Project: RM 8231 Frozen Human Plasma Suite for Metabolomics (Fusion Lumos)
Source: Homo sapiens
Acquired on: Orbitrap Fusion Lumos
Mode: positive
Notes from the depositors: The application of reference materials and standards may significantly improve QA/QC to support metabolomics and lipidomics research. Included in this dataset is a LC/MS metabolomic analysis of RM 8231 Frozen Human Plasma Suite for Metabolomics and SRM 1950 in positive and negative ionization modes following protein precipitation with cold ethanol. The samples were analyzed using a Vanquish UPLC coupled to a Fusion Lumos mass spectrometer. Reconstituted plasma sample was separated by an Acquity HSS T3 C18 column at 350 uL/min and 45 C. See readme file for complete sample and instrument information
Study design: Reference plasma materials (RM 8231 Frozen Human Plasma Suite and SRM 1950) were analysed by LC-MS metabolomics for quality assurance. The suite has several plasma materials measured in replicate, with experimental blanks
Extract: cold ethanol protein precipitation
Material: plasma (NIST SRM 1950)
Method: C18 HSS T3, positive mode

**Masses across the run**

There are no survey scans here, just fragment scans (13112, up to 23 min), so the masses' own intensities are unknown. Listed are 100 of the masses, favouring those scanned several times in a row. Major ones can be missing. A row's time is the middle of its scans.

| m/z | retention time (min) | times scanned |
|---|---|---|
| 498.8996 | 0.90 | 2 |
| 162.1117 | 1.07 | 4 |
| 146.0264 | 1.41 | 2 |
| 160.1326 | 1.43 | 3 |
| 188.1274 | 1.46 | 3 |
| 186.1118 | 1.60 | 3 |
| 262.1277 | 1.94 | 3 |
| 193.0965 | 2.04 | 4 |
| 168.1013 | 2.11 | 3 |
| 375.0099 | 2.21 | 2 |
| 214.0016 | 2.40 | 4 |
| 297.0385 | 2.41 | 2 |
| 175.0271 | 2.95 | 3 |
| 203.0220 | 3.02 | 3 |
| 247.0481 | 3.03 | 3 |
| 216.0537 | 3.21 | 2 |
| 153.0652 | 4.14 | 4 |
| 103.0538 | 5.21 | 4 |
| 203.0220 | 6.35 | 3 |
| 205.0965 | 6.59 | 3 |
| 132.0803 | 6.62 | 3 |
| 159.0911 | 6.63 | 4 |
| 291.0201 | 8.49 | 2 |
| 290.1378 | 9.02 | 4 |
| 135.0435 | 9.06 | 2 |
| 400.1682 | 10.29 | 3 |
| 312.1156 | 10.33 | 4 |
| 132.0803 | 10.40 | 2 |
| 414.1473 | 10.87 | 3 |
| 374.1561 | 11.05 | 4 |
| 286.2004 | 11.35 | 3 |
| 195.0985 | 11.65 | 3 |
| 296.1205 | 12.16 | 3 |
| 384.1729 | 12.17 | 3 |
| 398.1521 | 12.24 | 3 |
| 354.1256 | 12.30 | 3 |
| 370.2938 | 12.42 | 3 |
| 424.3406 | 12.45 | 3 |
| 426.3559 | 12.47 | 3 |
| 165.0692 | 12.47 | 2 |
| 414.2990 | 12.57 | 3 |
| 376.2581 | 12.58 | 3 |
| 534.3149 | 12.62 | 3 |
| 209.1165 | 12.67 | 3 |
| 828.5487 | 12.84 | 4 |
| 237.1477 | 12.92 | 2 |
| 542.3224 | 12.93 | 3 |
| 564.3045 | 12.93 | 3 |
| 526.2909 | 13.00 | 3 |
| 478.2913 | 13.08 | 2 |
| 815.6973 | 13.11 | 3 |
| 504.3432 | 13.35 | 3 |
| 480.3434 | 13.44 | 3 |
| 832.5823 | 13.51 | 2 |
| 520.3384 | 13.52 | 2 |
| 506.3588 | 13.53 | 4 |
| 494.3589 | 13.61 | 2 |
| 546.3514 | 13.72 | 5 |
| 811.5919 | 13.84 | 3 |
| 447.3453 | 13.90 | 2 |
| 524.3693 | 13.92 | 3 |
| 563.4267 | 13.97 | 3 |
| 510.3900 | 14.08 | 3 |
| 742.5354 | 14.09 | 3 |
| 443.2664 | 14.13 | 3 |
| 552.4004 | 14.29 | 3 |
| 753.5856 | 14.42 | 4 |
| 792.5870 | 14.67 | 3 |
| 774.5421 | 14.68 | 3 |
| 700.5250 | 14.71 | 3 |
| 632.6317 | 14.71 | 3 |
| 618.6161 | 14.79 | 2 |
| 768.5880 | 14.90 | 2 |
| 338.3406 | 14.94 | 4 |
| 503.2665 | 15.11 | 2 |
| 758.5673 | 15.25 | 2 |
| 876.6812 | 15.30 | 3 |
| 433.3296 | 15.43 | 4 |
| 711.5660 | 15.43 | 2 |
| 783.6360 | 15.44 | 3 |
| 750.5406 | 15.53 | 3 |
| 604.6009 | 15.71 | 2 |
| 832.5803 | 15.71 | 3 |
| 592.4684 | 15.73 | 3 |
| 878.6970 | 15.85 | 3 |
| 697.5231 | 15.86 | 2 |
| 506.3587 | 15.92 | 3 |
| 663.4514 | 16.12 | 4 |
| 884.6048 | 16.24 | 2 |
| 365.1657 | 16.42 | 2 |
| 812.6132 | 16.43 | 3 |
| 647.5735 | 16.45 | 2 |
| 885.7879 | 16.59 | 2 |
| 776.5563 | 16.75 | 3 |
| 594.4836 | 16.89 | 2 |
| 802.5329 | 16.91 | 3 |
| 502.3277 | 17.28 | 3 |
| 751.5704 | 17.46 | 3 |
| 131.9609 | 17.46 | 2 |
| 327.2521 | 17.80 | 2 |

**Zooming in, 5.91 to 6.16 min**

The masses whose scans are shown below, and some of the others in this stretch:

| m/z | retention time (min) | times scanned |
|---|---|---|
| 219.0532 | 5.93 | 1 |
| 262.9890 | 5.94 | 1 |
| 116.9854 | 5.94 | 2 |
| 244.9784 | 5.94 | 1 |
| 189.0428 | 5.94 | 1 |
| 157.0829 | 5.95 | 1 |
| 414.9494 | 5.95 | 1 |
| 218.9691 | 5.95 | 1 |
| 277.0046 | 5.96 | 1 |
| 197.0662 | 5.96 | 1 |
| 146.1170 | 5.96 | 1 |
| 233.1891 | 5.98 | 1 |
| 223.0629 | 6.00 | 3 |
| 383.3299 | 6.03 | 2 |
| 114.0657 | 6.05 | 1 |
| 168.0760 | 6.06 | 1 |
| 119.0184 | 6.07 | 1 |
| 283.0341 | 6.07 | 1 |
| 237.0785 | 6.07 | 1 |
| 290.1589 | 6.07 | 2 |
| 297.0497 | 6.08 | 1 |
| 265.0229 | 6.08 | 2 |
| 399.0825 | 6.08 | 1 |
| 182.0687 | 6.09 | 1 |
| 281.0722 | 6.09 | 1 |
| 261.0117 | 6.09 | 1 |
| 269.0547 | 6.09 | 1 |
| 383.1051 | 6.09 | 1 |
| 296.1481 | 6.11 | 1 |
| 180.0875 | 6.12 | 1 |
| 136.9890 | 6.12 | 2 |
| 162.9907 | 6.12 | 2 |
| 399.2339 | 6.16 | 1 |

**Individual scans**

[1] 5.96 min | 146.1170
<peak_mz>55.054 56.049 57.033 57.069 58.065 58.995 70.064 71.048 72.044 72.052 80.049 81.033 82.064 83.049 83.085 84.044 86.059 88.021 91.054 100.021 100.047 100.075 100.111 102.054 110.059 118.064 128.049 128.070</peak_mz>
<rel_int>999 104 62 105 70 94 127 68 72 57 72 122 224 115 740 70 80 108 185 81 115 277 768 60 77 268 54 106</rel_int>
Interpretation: Composition C7H16NO2+; not identified further.
Annotated peaks: 102.054 = C4H8NO2+ loss of C3H8; 100.111 = C6H14N+ loss of CH2O2; 100.075 = C5H10NO+ loss of C2H6O; 86.059 = C4H8NO+ loss of C3H8O; 84.044 = C4H6NO+; 83.085 = C6H11+ loss of CH5NO2; 83.049 = C5H7O+; 82.064 = C5H8N+; 80.049 = C5H6N+; 72.044 = C3H6NO+ loss of C4H10O; 71.048 = C4H7O+ loss of C3H9NO; 70.064 = C4H8N+ loss of C3H8O2; 58.065 = C3H8N+ loss of C4H8O2; 57.069 = C4H9+ loss of C3H7NO2; 57.033 = C3H5O+ loss of C4H11NO; 56.049 = C3H6N+ loss of C4H10O2; 55.054 = C4H7+ loss of C3H9NO2

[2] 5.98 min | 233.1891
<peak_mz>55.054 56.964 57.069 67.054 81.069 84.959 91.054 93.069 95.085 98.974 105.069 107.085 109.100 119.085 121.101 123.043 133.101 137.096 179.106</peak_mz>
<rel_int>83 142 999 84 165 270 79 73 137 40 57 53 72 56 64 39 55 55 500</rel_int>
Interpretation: Composition C16H25O+; not identified further.
Annotated peaks: 137.096 = C9H13O+ loss of C7H12; 133.101 = C10H13+; 121.101 = C9H13+; 119.085 = C9H11+; 109.100 = C8H13+; 107.085 = C8H11+; 105.069 = C8H9+; 95.085 = C7H11+; 93.069 = C7H9+; 91.054 = C7H7+; 81.069 = C6H9+; 67.054 = C5H7+; 57.069 = C4H9+; 55.054 = C4H7+

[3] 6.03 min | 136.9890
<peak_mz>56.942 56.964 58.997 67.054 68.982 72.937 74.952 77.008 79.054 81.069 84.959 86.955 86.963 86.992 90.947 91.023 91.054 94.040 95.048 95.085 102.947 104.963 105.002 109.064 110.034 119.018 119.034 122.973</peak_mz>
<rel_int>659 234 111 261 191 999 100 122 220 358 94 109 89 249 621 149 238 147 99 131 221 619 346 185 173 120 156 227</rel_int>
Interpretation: Reads as iron adduct ion (FeC2H9O3+).

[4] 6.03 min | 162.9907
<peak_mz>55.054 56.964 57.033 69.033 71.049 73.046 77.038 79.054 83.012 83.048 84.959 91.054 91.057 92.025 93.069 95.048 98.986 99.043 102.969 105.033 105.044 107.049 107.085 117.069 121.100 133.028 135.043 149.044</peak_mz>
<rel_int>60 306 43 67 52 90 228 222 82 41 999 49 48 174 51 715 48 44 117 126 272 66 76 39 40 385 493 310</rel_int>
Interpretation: Reads as calcium adduct ion (CaC3H7O5+).

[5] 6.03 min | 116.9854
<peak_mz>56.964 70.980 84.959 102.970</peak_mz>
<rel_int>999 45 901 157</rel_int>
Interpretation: Likely inorganic or metal-containing ion.

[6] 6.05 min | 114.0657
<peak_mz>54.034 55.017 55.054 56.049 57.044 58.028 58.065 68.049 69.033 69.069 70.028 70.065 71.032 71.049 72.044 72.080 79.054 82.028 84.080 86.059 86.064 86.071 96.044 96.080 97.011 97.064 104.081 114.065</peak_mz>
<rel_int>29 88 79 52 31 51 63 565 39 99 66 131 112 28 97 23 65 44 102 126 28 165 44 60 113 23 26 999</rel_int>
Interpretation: C4H8N3O+; most likely C4H7N3O as [M+H]+. No structure assigned.

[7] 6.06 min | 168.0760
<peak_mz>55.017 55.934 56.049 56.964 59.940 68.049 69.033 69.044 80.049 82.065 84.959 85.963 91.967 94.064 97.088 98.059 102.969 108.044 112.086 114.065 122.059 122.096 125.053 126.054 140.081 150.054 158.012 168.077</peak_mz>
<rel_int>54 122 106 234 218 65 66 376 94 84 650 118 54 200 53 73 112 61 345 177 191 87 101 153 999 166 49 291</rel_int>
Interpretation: Best ion formula, uncertain: C7H10N3O2+.
Annotated peaks: 168.077 = C7H10N3O2+ (precursor); 140.081 = C6H10N3O+ loss of CO; 126.054 = C6H8NO2+ loss of CH2N2; 114.065 = C4H8N3O+ loss of C3H2O; 112.086 = C5H10N3+ loss of C2O2; 108.044 = C6H6NO+ loss of CH4N2O; 98.059 = C5H8NO+ loss of C2H2N2O; 94.064 = C6H8N+ loss of CH2N2O2; 82.065 = C5H8N+ loss of C2H2N2O2; 80.049 = C5H6N+ loss of C2H4N2O2; 69.044 = C3H5N2+ loss of C4H5NO2; 69.033 = C4H5O+ loss of C3H5N3O; 68.049 = C4H6N+; 56.049 = C3H6N+; 55.017 = C3H3O+

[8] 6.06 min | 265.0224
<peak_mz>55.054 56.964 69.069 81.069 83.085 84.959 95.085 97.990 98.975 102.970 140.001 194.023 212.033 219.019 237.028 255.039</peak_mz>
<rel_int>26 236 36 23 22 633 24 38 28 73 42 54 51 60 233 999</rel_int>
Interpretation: Reads as calcium adduct ion (CaC7H13O8+). A better scan would help confirm this.

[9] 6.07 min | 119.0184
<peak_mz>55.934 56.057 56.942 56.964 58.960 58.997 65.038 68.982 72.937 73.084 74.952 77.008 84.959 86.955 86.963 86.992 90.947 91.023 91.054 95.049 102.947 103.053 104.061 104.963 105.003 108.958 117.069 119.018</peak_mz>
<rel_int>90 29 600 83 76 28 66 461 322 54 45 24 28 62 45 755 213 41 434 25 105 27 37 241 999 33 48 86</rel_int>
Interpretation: Reads as magnesium adduct ion (MgC2H7O4+).

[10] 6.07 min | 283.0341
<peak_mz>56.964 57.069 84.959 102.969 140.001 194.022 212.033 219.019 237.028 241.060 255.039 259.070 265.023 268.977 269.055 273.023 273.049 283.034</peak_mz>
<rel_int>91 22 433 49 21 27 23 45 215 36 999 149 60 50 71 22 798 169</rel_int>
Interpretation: Reads as calcium adduct ion (CaC8H11N4O5+).

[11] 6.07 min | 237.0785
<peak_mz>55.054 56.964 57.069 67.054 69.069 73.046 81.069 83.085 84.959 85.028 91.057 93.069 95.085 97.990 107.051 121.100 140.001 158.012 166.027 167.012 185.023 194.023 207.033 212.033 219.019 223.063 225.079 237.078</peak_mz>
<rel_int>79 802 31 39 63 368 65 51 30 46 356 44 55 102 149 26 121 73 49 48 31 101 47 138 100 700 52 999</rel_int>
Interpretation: Likely siloxane background ion. A better scan would help confirm this.

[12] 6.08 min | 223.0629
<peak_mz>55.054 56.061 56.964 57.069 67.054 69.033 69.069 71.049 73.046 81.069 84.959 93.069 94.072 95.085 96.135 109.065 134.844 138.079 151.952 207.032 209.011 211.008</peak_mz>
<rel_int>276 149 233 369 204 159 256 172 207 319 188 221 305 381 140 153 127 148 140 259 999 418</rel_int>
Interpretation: Low-mass fragments fit 109.065 C7H9O+, 95.085 C7H11+, 93.069 C7H9+, 81.069 C6H9+, 71.049 C4H7O+, 69.069 C5H9+, 69.033 C4H5O+, 67.054 C5H7+, 57.069 C4H9+, 55.054 C4H7+. Formula: undetermined. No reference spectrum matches.

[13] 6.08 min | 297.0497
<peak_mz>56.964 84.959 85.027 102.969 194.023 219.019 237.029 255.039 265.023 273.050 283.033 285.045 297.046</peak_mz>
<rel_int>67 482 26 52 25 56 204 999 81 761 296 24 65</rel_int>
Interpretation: Mass differences fit C2H2O to 255.039, C2H4O2 to 237.029. Formula: undetermined. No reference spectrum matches.

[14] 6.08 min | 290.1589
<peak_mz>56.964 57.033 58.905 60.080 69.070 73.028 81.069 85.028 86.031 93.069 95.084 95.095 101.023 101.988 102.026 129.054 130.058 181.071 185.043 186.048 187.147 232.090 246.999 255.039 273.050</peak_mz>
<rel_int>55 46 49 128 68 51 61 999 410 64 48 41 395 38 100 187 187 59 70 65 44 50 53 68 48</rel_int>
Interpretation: acylcarnitine; CAR 6:1;O2; C13H23NO6; [M+H]+.
Annotated peaks: 129.054 = C6H9O3+; 101.023 = C4H5O3+; 95.084 = C7H11+; 93.069 = C7H9+; 85.028 = C4H5O2+; 81.069 = C6H9+; 73.028 = C3H5O2+; 69.070 = C5H9+; 60.080 = C3H10N+; 57.033 = C3H5O+

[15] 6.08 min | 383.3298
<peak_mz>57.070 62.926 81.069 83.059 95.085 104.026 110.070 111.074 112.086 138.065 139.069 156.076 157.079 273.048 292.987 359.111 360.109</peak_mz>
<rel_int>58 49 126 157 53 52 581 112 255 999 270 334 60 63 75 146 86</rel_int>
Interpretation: Composition C27H43O+; not identified further. A better scan would help confirm this. Some main peaks are unassigned, so the spectrum may be mixed.

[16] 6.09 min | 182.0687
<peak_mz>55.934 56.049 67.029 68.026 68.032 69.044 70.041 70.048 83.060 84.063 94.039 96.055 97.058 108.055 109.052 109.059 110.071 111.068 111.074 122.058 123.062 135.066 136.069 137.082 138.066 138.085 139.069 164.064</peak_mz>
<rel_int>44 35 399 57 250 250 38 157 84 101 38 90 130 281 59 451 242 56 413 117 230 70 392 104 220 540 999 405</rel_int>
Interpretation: Low-mass fragments fit 138.066 C6H8N3O+, 110.071 C5H8N3+, 108.055 C5H6N3+, 96.055 C4H6N3+, 83.060 C4H7N2+, 69.044 C3H5N2+, 67.029 C3H3N2+. Formula: undetermined. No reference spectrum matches.

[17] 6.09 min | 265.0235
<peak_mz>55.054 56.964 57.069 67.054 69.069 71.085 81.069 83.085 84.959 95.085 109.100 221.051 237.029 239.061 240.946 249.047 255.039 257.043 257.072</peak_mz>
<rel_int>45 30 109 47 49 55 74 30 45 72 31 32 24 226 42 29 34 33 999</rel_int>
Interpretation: Low-mass fragments fit 57.069 C4H9+. Formula: undetermined. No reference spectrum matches.

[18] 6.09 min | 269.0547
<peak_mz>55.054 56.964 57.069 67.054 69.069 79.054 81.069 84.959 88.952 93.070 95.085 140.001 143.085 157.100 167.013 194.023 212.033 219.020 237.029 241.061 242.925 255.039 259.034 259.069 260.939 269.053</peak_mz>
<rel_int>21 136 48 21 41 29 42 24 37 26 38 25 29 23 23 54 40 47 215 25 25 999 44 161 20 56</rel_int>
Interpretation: Mass differences fit CH4O to 237.029. Tentative formulas, best first: C14H9N2O4+, score 0.52. If right, neutral C14H8N2O4, [M+H]+. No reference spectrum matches.

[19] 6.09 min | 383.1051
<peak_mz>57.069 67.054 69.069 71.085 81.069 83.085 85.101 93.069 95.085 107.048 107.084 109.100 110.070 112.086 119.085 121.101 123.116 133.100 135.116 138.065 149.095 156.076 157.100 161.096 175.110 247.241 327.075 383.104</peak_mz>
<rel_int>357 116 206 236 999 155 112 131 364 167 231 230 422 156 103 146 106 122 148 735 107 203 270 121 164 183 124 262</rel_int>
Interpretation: Low-mass fragments fit 157.100 C12H13+, 156.076 C6H10N3O2+, 149.095 C10H13O+, 138.065 C6H8N3O+, 135.116 C10H15+, 133.100 C10H13+, 123.116 C9H15+, 121.101 C9H13+, 119.085 C9H11+, 112.086 C5H10N3+, 110.070 C5H8N3+, 109.100 C8H13+, 107.084 C8H11+, 107.048 C7H7O+, 95.085 C7H11+, 93.069 C7H9+, 85.101 C6H13+, 83.085 C6H11+, 81.069 C6H9+, 71.085 C5H11+, 69.069 C5H9+, 67.054 C5H7+, 57.069 C4H9+. Formula: undetermined. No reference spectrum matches.

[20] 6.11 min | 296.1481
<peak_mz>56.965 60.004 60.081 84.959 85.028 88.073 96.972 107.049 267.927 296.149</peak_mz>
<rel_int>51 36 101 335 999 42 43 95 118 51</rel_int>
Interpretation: Composition C15H22NO5+; not identified further.
Chance of each structure for C15H21NO5 [M+H]+: 0.14 4-hydroxyphenylacetoylcarnitine, C[N+](C)(C)CC(CC(=O)[O-])OC(=O)Cc1ccc(O)cc1; 0.86 something else
Annotated peaks: 296.149 = C15H22NO5+ (precursor); 107.049 = C7H7O+; 85.028 = C4H5O2+; 60.081 = C3H10N+

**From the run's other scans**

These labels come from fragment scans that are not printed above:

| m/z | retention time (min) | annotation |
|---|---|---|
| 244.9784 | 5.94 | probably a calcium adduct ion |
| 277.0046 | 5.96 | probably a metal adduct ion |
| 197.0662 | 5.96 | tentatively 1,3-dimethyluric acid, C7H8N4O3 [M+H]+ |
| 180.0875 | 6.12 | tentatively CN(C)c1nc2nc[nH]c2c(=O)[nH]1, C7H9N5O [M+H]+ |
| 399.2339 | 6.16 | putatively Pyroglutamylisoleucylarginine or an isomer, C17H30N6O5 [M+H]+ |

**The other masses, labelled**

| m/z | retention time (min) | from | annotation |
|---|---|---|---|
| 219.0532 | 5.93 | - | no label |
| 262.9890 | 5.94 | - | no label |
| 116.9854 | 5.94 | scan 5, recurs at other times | probably an inorganic or metal-containing ion (perhaps background, or a peak's tail) |
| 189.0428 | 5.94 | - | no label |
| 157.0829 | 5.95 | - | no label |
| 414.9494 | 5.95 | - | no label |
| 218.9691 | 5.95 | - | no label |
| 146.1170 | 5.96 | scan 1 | C7H16NO2+ |
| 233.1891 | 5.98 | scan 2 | C16H25O+ |
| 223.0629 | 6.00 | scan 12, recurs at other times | no label (perhaps background, or a peak's tail) |
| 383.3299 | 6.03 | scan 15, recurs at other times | probably C27H43O+ (the spectrum may be mixed) (perhaps background, or a peak's tail) |
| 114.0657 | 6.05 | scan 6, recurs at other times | probably C4H7N3O [M+H]+ (perhaps background, or a peak's tail) |
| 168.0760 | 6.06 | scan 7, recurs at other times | tentatively C7H10N3O2+ (perhaps background, or a peak's tail) |
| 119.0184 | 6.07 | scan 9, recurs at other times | probably a magnesium adduct ion (perhaps background, or a peak's tail) |
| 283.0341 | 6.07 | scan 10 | probably a calcium adduct ion |
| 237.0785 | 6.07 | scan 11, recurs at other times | probably a siloxane background ion (perhaps background, or a peak's tail) |
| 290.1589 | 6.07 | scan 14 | CAR 6:1;O2, C13H23NO6 [M+H]+ |
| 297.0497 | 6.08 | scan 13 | no label |
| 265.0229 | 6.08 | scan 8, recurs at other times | probably a calcium adduct ion (perhaps background, or a peak's tail) |
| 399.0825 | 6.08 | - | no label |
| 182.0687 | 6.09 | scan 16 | no label |
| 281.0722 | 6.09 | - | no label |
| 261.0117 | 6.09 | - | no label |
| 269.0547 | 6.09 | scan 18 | no label |
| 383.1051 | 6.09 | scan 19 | no label |
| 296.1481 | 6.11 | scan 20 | C15H22NO5+ |
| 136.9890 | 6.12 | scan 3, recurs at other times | probably an iron adduct ion (perhaps background, or a peak's tail) |
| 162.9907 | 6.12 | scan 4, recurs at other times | probably a calcium adduct ion (perhaps background, or a peak's tail) |